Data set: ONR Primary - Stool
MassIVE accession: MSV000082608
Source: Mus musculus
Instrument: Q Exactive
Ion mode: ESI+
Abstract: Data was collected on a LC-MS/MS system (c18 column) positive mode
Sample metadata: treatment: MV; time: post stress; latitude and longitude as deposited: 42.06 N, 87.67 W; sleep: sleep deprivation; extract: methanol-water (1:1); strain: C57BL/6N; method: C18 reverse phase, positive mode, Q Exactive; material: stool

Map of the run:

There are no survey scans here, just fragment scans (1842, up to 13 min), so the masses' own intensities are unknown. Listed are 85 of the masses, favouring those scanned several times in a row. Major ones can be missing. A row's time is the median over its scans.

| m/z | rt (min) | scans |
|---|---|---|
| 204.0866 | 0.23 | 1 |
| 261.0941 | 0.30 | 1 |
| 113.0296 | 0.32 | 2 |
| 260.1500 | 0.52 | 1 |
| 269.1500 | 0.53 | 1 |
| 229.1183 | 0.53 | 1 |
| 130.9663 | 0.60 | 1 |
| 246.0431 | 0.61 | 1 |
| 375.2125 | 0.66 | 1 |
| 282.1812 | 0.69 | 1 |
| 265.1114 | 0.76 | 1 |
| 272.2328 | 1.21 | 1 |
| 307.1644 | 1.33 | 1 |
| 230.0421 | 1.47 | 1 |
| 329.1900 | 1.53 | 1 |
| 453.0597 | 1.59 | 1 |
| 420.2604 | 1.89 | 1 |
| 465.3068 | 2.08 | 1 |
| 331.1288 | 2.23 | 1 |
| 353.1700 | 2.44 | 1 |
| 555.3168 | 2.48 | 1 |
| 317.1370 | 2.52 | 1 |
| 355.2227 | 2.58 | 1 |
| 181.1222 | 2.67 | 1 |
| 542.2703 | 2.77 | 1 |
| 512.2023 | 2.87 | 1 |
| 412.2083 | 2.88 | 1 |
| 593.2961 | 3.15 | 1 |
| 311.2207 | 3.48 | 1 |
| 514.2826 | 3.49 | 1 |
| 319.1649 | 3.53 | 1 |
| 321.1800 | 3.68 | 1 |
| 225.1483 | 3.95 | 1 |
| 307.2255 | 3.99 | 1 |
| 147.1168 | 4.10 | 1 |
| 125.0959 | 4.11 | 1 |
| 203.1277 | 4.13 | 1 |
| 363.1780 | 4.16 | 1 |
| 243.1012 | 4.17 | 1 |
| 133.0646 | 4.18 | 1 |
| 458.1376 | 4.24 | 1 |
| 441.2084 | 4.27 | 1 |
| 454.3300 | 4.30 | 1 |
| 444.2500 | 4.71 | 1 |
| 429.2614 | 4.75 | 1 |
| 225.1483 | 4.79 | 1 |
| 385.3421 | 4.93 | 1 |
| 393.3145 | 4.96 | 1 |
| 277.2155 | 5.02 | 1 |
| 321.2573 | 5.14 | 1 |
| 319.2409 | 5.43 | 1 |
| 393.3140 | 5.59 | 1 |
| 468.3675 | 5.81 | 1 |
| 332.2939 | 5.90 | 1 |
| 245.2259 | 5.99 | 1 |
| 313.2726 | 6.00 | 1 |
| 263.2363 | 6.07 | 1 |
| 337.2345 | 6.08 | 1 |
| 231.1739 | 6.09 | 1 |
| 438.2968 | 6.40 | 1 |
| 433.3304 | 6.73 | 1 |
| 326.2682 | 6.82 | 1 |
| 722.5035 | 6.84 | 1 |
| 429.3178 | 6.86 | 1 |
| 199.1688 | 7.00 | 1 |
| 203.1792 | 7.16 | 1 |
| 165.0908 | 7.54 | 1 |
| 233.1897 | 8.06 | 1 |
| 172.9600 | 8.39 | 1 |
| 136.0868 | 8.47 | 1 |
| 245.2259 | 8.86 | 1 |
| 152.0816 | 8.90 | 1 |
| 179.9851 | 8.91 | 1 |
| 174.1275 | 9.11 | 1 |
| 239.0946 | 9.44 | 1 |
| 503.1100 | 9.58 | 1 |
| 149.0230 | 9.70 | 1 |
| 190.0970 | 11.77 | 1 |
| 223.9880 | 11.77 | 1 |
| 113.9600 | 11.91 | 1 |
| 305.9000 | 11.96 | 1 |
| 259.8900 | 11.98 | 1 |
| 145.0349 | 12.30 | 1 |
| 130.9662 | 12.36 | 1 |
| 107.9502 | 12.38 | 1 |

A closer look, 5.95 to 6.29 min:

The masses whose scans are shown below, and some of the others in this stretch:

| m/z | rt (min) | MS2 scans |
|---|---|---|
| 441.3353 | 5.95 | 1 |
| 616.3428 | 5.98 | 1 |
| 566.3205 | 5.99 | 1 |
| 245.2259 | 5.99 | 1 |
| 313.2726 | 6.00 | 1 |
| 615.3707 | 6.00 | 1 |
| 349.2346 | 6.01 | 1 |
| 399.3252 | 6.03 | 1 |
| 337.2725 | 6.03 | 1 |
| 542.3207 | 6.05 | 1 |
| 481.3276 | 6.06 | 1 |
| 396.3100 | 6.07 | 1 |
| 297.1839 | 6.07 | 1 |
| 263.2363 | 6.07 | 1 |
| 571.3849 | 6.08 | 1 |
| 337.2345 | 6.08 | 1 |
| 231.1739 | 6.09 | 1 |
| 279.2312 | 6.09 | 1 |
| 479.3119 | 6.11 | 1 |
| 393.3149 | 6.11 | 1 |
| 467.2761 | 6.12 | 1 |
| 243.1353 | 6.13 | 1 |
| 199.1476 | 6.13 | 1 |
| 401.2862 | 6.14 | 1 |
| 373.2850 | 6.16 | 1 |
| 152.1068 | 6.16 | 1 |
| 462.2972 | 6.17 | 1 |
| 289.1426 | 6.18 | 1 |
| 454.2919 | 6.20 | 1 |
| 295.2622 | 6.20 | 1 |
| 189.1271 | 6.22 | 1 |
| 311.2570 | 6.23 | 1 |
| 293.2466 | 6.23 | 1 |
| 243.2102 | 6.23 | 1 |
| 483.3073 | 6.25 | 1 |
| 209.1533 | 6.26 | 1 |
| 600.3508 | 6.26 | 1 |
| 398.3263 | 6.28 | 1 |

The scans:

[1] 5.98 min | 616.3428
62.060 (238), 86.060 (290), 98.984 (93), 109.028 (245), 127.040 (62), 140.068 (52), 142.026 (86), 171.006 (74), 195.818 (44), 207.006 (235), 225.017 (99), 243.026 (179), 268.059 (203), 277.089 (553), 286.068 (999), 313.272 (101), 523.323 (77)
C27H55NO12P+; most likely C27H54NO12P as [M+H]+. No structure assigned. Estimated probability 0.83.
Possible structures for C27H54NO12P [M+H]+ (probability): CCCCCCCCCCCCCCCC(=O)OCC(O)COC1OC(COP(=O)(O)OCCN)C(O)C(O)C1O (in silico) 0.17; other 0.83
Assigned peaks: 286.068: C8H17NO8P+; 268.059: C8H15NO7P+; 243.026: C6H12O8P+; 225.017: C6H10O7P+; 207.006: C6H8O6P+; 171.006: C3H8O6P+; 142.026: C2H9NO4P+; 127.040: C6H7O3+; 109.028: C6H5O2+; 98.984: H4O4P+; 86.060: C4H8NO+; 62.060: C2H8NO+

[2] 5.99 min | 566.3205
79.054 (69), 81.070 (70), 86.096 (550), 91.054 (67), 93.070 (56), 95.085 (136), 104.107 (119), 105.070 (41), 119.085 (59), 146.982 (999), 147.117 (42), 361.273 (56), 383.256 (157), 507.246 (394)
C28H50NNaO7P+; most likely C28H50NO7P as [M+Na]+. No structure assigned. Estimated probability 0.97. Class: Glycerophospholipids.
Assigned peaks: 507.246: C25H41NaO7P+ loss of C3H9N; 361.273: C23H37O3+; 147.117: C11H15+; 146.982: C2H5NaO4P+; 119.085: C9H11+; 105.070: C8H9+; 104.107: C5H14NO+; 95.085: C7H11+; 93.070: C7H9+; 91.054: C7H7+; 86.096: C5H12N+; 81.070: C6H9+; 79.054: C6H7+

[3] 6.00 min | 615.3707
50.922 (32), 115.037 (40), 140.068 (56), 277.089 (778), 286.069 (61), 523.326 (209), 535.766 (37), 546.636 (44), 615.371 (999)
Tentative composition C31H52N4NaO7+. Another ion of the same compound would help confirm this. Estimated probability 0.54.
Assigned peaks: 615.371: precursor; 140.068: C5H11NNaO2+; 115.037: C3H8NaO3+

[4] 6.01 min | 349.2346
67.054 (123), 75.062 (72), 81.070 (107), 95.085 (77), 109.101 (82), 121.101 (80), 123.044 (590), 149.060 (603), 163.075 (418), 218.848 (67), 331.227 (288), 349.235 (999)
By mass alone: 123.044 C7H7O2+, 121.101 C9H13+, 109.101 C8H13+, 95.085 C7H11+, 81.070 C6H9+, 67.054 C5H7+. Tentative formulas, best first: C19H34NaO4+ 0.26.

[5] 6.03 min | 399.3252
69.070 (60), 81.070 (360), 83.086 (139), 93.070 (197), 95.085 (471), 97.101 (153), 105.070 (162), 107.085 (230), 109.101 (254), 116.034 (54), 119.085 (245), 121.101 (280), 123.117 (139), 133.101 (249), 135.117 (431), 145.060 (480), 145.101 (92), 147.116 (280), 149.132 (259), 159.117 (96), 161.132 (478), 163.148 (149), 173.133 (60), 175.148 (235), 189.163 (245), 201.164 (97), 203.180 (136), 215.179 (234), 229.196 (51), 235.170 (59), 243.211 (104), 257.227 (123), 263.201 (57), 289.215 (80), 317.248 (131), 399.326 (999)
Ion formula C27H43O2+; adduct and structure open. Estimated probability 1.00. Class: Steroids and steroid derivatives.
Possible structures (probability): 3beta,7beta-Dihydroxy-5beta-cholestan-26-oic acid, CC(CCCC(C)C1CCC2C3C(O)CC4CC(O)CCC4(C)C3CCC12C)C(=O)O as [M+H-2H2O]+ 0.11; 3-hydroxy-5-cholestenoic acid, CC(CCCC(C)C1CCC2C3CC=C4CC(O)CCC4(C)C3CCC12C)C(=O)O as [M+H-H2O]+ 0.10; other 0.79
Assigned peaks: 399.326: precursor; 317.248: C21H33O2+ loss of C6H10; 289.215: C19H29O2+ loss of C8H14; 263.201: C17H27O2+ loss of C10H16; 257.227: C19H29+ loss of C8H14O2; 243.211: C18H27+ loss of C9H16O2; 235.170: C15H23O2+ loss of C12H20; 229.196: C17H25+ loss of C10H18O2; 215.179: C16H23+ loss of C11H20O2; 203.180: C15H23+ loss of C12H20O2; 201.164: C15H21+ loss of C12H22O2; 189.163: C14H21+; 175.148: C13H19+; 173.133: C13H17+; 163.148: C12H19+; 161.132: C12H17+; 159.117: C12H15+; 149.132: C11H17+; 147.116: C11H15+; 145.101: C11H13+; 135.117: C10H15+; 133.101: C10H13+; 123.117: C9H15+; 121.101: C9H13+; 119.085: C9H11+; 109.101: C8H13+; 107.085: C8H11+; 105.070: C8H9+; 97.101: C7H13+; 95.085: C7H11+; 93.070: C7H9+; 83.086: C6H11+; 81.070: C6H9+; 69.070: C5H9+

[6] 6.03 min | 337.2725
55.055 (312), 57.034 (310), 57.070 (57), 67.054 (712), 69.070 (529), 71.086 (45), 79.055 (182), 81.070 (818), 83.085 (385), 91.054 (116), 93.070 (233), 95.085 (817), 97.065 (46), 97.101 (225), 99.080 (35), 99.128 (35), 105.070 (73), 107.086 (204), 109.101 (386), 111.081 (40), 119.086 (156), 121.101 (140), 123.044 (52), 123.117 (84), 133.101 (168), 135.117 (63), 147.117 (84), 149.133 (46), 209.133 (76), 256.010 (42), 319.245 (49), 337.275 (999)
Tentatively the lipid MG 18:2 (C21H38O4, [M+H-H2O]+). Estimated probability 0.54.
Assigned peaks: 337.275: precursor; 149.133: C11H17+ loss of C10H20O3; 147.117: C11H15+ loss of C10H22O3; 135.117: C10H15+; 133.101: C10H13+; 123.117: C9H15+; 123.044: C7H7O2+; 121.101: C9H13+; 119.086: C9H11+; 111.081: C7H11O+; 109.101: C8H13+; 107.086: C8H11+; 105.070: C8H9+; 99.080: C6H11O+; 97.101: C7H13+; 97.065: C6H9O+; 95.085: C7H11+; 93.070: C7H9+; 91.054: C7H7+; 83.085: C6H11+; 81.070: C6H9+; 79.055: C6H7+; 71.086: C5H11+; 69.070: C5H9+; 67.054: C5H7+; 57.070: C4H9+; 57.034: C3H5O+; 55.055: C4H7+

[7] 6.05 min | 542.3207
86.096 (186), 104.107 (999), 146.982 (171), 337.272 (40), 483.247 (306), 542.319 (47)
C26H50NNaO7P+; most likely C26H50NO7P as [M+Na]+. No structure assigned. Estimated probability 0.97. Class: Glycerophospholipids.
Assigned peaks: 542.319: precursor; 483.247: C23H41NaO7P+ loss of C3H9N; 146.982: C2H5NaO4P+; 104.107: C5H14NO+; 86.096: C5H12N+

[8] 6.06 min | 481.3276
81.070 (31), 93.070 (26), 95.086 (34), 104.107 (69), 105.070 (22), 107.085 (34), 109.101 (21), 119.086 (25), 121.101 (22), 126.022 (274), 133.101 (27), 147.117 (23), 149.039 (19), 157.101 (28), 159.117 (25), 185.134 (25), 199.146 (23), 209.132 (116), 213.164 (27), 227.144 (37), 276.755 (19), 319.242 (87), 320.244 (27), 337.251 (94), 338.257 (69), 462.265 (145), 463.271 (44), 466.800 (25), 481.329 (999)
Tentative composition C29H46NaO4+. Another ion of the same compound would help confirm this.

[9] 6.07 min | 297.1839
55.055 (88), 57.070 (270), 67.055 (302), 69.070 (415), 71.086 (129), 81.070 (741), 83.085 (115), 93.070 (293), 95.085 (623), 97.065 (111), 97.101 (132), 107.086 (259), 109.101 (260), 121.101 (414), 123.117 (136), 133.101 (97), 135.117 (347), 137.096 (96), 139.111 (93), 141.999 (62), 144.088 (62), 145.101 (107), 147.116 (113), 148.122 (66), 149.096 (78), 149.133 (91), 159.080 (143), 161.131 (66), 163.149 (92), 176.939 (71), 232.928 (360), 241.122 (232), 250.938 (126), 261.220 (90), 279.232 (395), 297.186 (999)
Tentative composition C20H25O2+. This scan alone may not settle the call. Estimated probability 0.80.
Possible structures for C20H26O3 [M+H-H2O]+ (probability): 4-Oxoretinoic acid, CC(C=CC1=C(C)C(=O)CCC1(C)C)=CC=CC(C)=CC(=O)O 0.29; other 0.71
Assigned peaks: 297.186: precursor; 241.122: C16H17O2+ loss of C4H8; 163.149: C12H19+ loss of C8H6O2; 159.080: C11H11O+ loss of C9H14O; 149.133: C11H17+ loss of C9H8O2; 149.096: C10H13O+ loss of C10H12O; 147.116: C11H15+ loss of C9H10O2; 145.101: C11H13+ loss of C9H12O2; 139.111: C9H15O+ loss of C11H10O; 137.096: C9H13O+ loss of C11H12O; 135.117: C10H15+ loss of C10H10O2; 133.101: C10H13+ loss of C10H12O2; 123.117: C9H15+ loss of C11H10O2; 121.101: C9H13+ loss of C11H12O2; 109.101: C8H13+ loss of C12H12O2; 107.086: C8H11+ loss of C12H14O2; 97.101: C7H13+; 97.065: C6H9O+; 95.085: C7H11+; 93.070: C7H9+; 83.085: C6H11+; 81.070: C6H9+; 71.086: C5H11+; 69.070: C5H9+; 67.055: C5H7+; 57.070: C4H9+; 55.055: C4H7+

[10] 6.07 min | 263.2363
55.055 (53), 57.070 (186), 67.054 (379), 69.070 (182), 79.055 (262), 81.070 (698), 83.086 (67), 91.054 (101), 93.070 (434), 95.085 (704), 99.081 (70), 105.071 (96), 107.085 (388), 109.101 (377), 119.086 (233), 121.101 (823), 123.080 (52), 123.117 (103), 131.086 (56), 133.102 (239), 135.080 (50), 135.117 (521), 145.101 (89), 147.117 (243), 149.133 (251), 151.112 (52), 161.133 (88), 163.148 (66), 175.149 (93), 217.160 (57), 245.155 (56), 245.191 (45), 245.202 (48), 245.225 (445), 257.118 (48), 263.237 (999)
Ion formula C18H31O+; adduct and structure open. Estimated probability 1.00. Class: Fatty Acyls.
Assigned peaks: 263.237: precursor; 245.225: C18H29+ loss of H2O; 175.149: C13H19+ loss of C5H12O; 163.148: C12H19+ loss of C6H12O; 161.133: C12H17+ loss of C6H14O; 151.112: C10H15O+ loss of C8H16; 149.133: C11H17+ loss of C7H14O; 147.117: C11H15+ loss of C7H16O; 135.117: C10H15+ loss of C8H16O; 135.080: C9H11O+ loss of C9H20; 133.102: C10H13+ loss of C8H18O; 131.086: C10H11+; 123.117: C9H15+ loss of C9H16O; 123.080: C8H11O+ loss of C10H20; 121.101: C9H13+ loss of C9H18O; 119.086: C9H11+ loss of C9H20O; 109.101: C8H13+ loss of C10H18O; 107.085: C8H11+ loss of C10H20O; 105.071: C8H9+ loss of C10H22O; 99.081: C6H11O+ loss of C12H20; 95.085: C7H11+ loss of C11H20O; 93.070: C7H9+ loss of C11H22O; 91.054: C7H7+ loss of C11H24O; 83.086: C6H11+ loss of C12H20O; 81.070: C6H9+ loss of C12H22O; 79.055: C6H7+ loss of C12H24O; 69.070: C5H9+ loss of C13H22O; 67.054: C5H7+ loss of C13H24O; 57.070: C4H9+; 55.055: C4H7+

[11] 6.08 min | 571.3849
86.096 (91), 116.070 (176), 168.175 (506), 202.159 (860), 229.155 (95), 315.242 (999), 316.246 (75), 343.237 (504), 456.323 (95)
By mass alone: 168.175 C11H22N+, 116.070 C5H10NO2+, 86.096 C5H12N+. Tentative formulas, best first: C32H51N4O5+ 0.13.

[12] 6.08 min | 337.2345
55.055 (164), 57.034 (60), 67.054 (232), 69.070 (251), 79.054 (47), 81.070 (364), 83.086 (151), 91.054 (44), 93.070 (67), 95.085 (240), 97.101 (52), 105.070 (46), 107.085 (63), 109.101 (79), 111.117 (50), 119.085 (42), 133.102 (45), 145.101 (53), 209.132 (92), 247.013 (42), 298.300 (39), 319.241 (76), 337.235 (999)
Tentative composition C18H34NaO4+. Estimated probability 0.53.
Assigned peaks: 337.235: precursor; 145.101: C11H13+; 133.102: C10H13+; 119.085: C9H11+; 111.117: C8H15+; 109.101: C8H13+; 107.085: C8H11+; 105.070: C8H9+; 97.101: C7H13+; 95.085: C7H11+; 93.070: C7H9+; 91.054: C7H7+; 83.086: C6H11+; 81.070: C6H9+; 79.054: C6H7+; 69.070: C5H9+; 67.054: C5H7+; 57.034: C3H5O+; 55.055: C4H7+

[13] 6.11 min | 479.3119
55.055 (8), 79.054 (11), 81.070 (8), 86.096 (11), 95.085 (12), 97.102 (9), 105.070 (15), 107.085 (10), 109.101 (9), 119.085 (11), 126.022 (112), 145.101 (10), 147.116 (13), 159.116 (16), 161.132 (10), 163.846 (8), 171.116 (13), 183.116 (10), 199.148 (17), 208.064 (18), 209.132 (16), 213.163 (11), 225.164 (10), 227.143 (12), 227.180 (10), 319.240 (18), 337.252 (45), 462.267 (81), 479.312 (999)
Tentative composition C24H48O7P+. Another ion of the same compound would help confirm this.

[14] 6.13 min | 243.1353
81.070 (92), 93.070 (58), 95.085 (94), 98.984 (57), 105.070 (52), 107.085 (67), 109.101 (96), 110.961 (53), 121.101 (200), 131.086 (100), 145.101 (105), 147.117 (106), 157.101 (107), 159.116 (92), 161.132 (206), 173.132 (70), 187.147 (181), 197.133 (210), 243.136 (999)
Tentative composition C14H20NaO2+. Estimated probability 0.66.
Assigned peaks: 243.136: precursor; 173.132: C13H17+ loss of CH3NaO2; 161.132: C12H17+ loss of C2H3NaO2; 159.116: C12H15+ loss of C2H5NaO2; 157.101: C12H13+; 147.117: C11H15+ loss of C3H5NaO2; 145.101: C11H13+ loss of C3H7NaO2; 131.086: C10H11+ loss of C4H9NaO2; 121.101: C9H13+ loss of C5H7NaO2; 109.101: C8H13+ loss of C6H7NaO2; 107.085: C8H11+ loss of C6H9NaO2; 105.070: C8H9+ loss of C6H11NaO2; 95.085: C7H11+ loss of C7H9NaO2; 93.070: C7H9+ loss of C7H11NaO2; 81.070: C6H9+ loss of C8H11NaO2

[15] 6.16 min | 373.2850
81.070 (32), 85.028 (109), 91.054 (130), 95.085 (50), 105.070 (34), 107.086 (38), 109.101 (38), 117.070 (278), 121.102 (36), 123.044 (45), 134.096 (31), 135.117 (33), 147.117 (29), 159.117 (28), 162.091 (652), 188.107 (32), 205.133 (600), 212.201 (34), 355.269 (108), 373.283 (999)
Tentative composition C23H37N2O2+. Another ion of the same compound would help confirm this. Estimated probability 0.71.
Assigned peaks: 373.283: precursor; 212.201: C13H26NO+ loss of C10H11NO; 205.133: C12H17N2O+ loss of C11H20O; 188.107: C12H14NO+ loss of C11H23NO; 162.091: C10H12NO+; 159.117: C12H15+; 147.117: C11H15+; 135.117: C10H15+; 134.096: C9H12N+; 123.044: C7H7O2+; 121.102: C9H13+; 117.070: C9H9+; 109.101: C8H13+; 107.086: C8H11+; 105.070: C8H9+; 95.085: C7H11+; 91.054: C7H7+; 85.028: C4H5O2+; 81.070: C6H9+

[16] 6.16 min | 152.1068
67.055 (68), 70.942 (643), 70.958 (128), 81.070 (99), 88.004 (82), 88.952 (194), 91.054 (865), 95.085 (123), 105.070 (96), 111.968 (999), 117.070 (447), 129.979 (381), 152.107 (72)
Ion formula C9H14NO+; adduct and structure open. Some main peaks are unassigned, so the spectrum may be mixed.

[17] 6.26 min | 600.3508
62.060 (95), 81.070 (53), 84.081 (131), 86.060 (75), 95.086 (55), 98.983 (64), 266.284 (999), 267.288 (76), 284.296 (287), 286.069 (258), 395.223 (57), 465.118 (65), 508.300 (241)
By mass alone: 95.086 C7H11+, 86.060 C4H8NO+, 84.081 C5H10N+, 81.070 C6H9+, 62.060 C2H8NO+. Tentative formulas, best first: C34H50NO8+ 0.38.

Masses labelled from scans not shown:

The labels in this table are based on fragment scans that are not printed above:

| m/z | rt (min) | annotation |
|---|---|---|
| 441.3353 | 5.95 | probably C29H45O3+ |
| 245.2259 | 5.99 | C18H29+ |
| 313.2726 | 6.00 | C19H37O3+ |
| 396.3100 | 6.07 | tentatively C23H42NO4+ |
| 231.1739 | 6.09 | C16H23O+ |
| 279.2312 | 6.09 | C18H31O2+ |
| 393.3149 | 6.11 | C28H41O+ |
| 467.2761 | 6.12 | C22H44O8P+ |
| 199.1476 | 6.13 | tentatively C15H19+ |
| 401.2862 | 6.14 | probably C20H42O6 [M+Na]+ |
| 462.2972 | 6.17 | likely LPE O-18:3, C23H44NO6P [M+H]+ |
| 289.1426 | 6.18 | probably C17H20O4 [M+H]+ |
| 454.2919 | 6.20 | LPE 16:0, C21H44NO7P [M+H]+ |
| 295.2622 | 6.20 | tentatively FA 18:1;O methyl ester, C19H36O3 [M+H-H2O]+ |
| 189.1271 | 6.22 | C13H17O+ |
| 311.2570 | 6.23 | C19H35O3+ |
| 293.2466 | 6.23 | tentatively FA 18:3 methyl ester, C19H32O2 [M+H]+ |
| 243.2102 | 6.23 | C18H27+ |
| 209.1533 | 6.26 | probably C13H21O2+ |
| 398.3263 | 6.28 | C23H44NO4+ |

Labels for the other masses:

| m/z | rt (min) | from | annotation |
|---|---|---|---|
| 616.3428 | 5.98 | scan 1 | probably C27H54NO12P [M+H]+ |
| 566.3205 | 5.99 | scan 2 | probably C28H50NO7P [M+Na]+ |
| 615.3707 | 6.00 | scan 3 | tentatively C31H52N4NaO7+ |
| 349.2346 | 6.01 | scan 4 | unknown |
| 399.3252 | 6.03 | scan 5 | C27H43O2+ |
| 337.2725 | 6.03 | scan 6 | tentatively MG 18:2, C21H38O4 [M+H-H2O]+ |
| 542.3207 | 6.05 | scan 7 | probably C26H50NO7P [M+Na]+ |
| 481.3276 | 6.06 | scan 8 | tentatively C29H46NaO4+ |
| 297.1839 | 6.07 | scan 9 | tentatively C20H25O2+ |
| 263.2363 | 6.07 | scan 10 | C18H31O+ |
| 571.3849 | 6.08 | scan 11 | unknown |
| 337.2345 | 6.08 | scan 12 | tentatively C18H34NaO4+ |
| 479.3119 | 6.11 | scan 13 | tentatively C24H48O7P+ |
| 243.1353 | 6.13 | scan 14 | tentatively C14H20NaO2+ |
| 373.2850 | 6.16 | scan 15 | tentatively C23H37N2O2+ |
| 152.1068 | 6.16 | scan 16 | probably C9H14NO+ (the spectrum may be mixed) |
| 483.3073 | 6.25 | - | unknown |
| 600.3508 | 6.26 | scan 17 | unknown |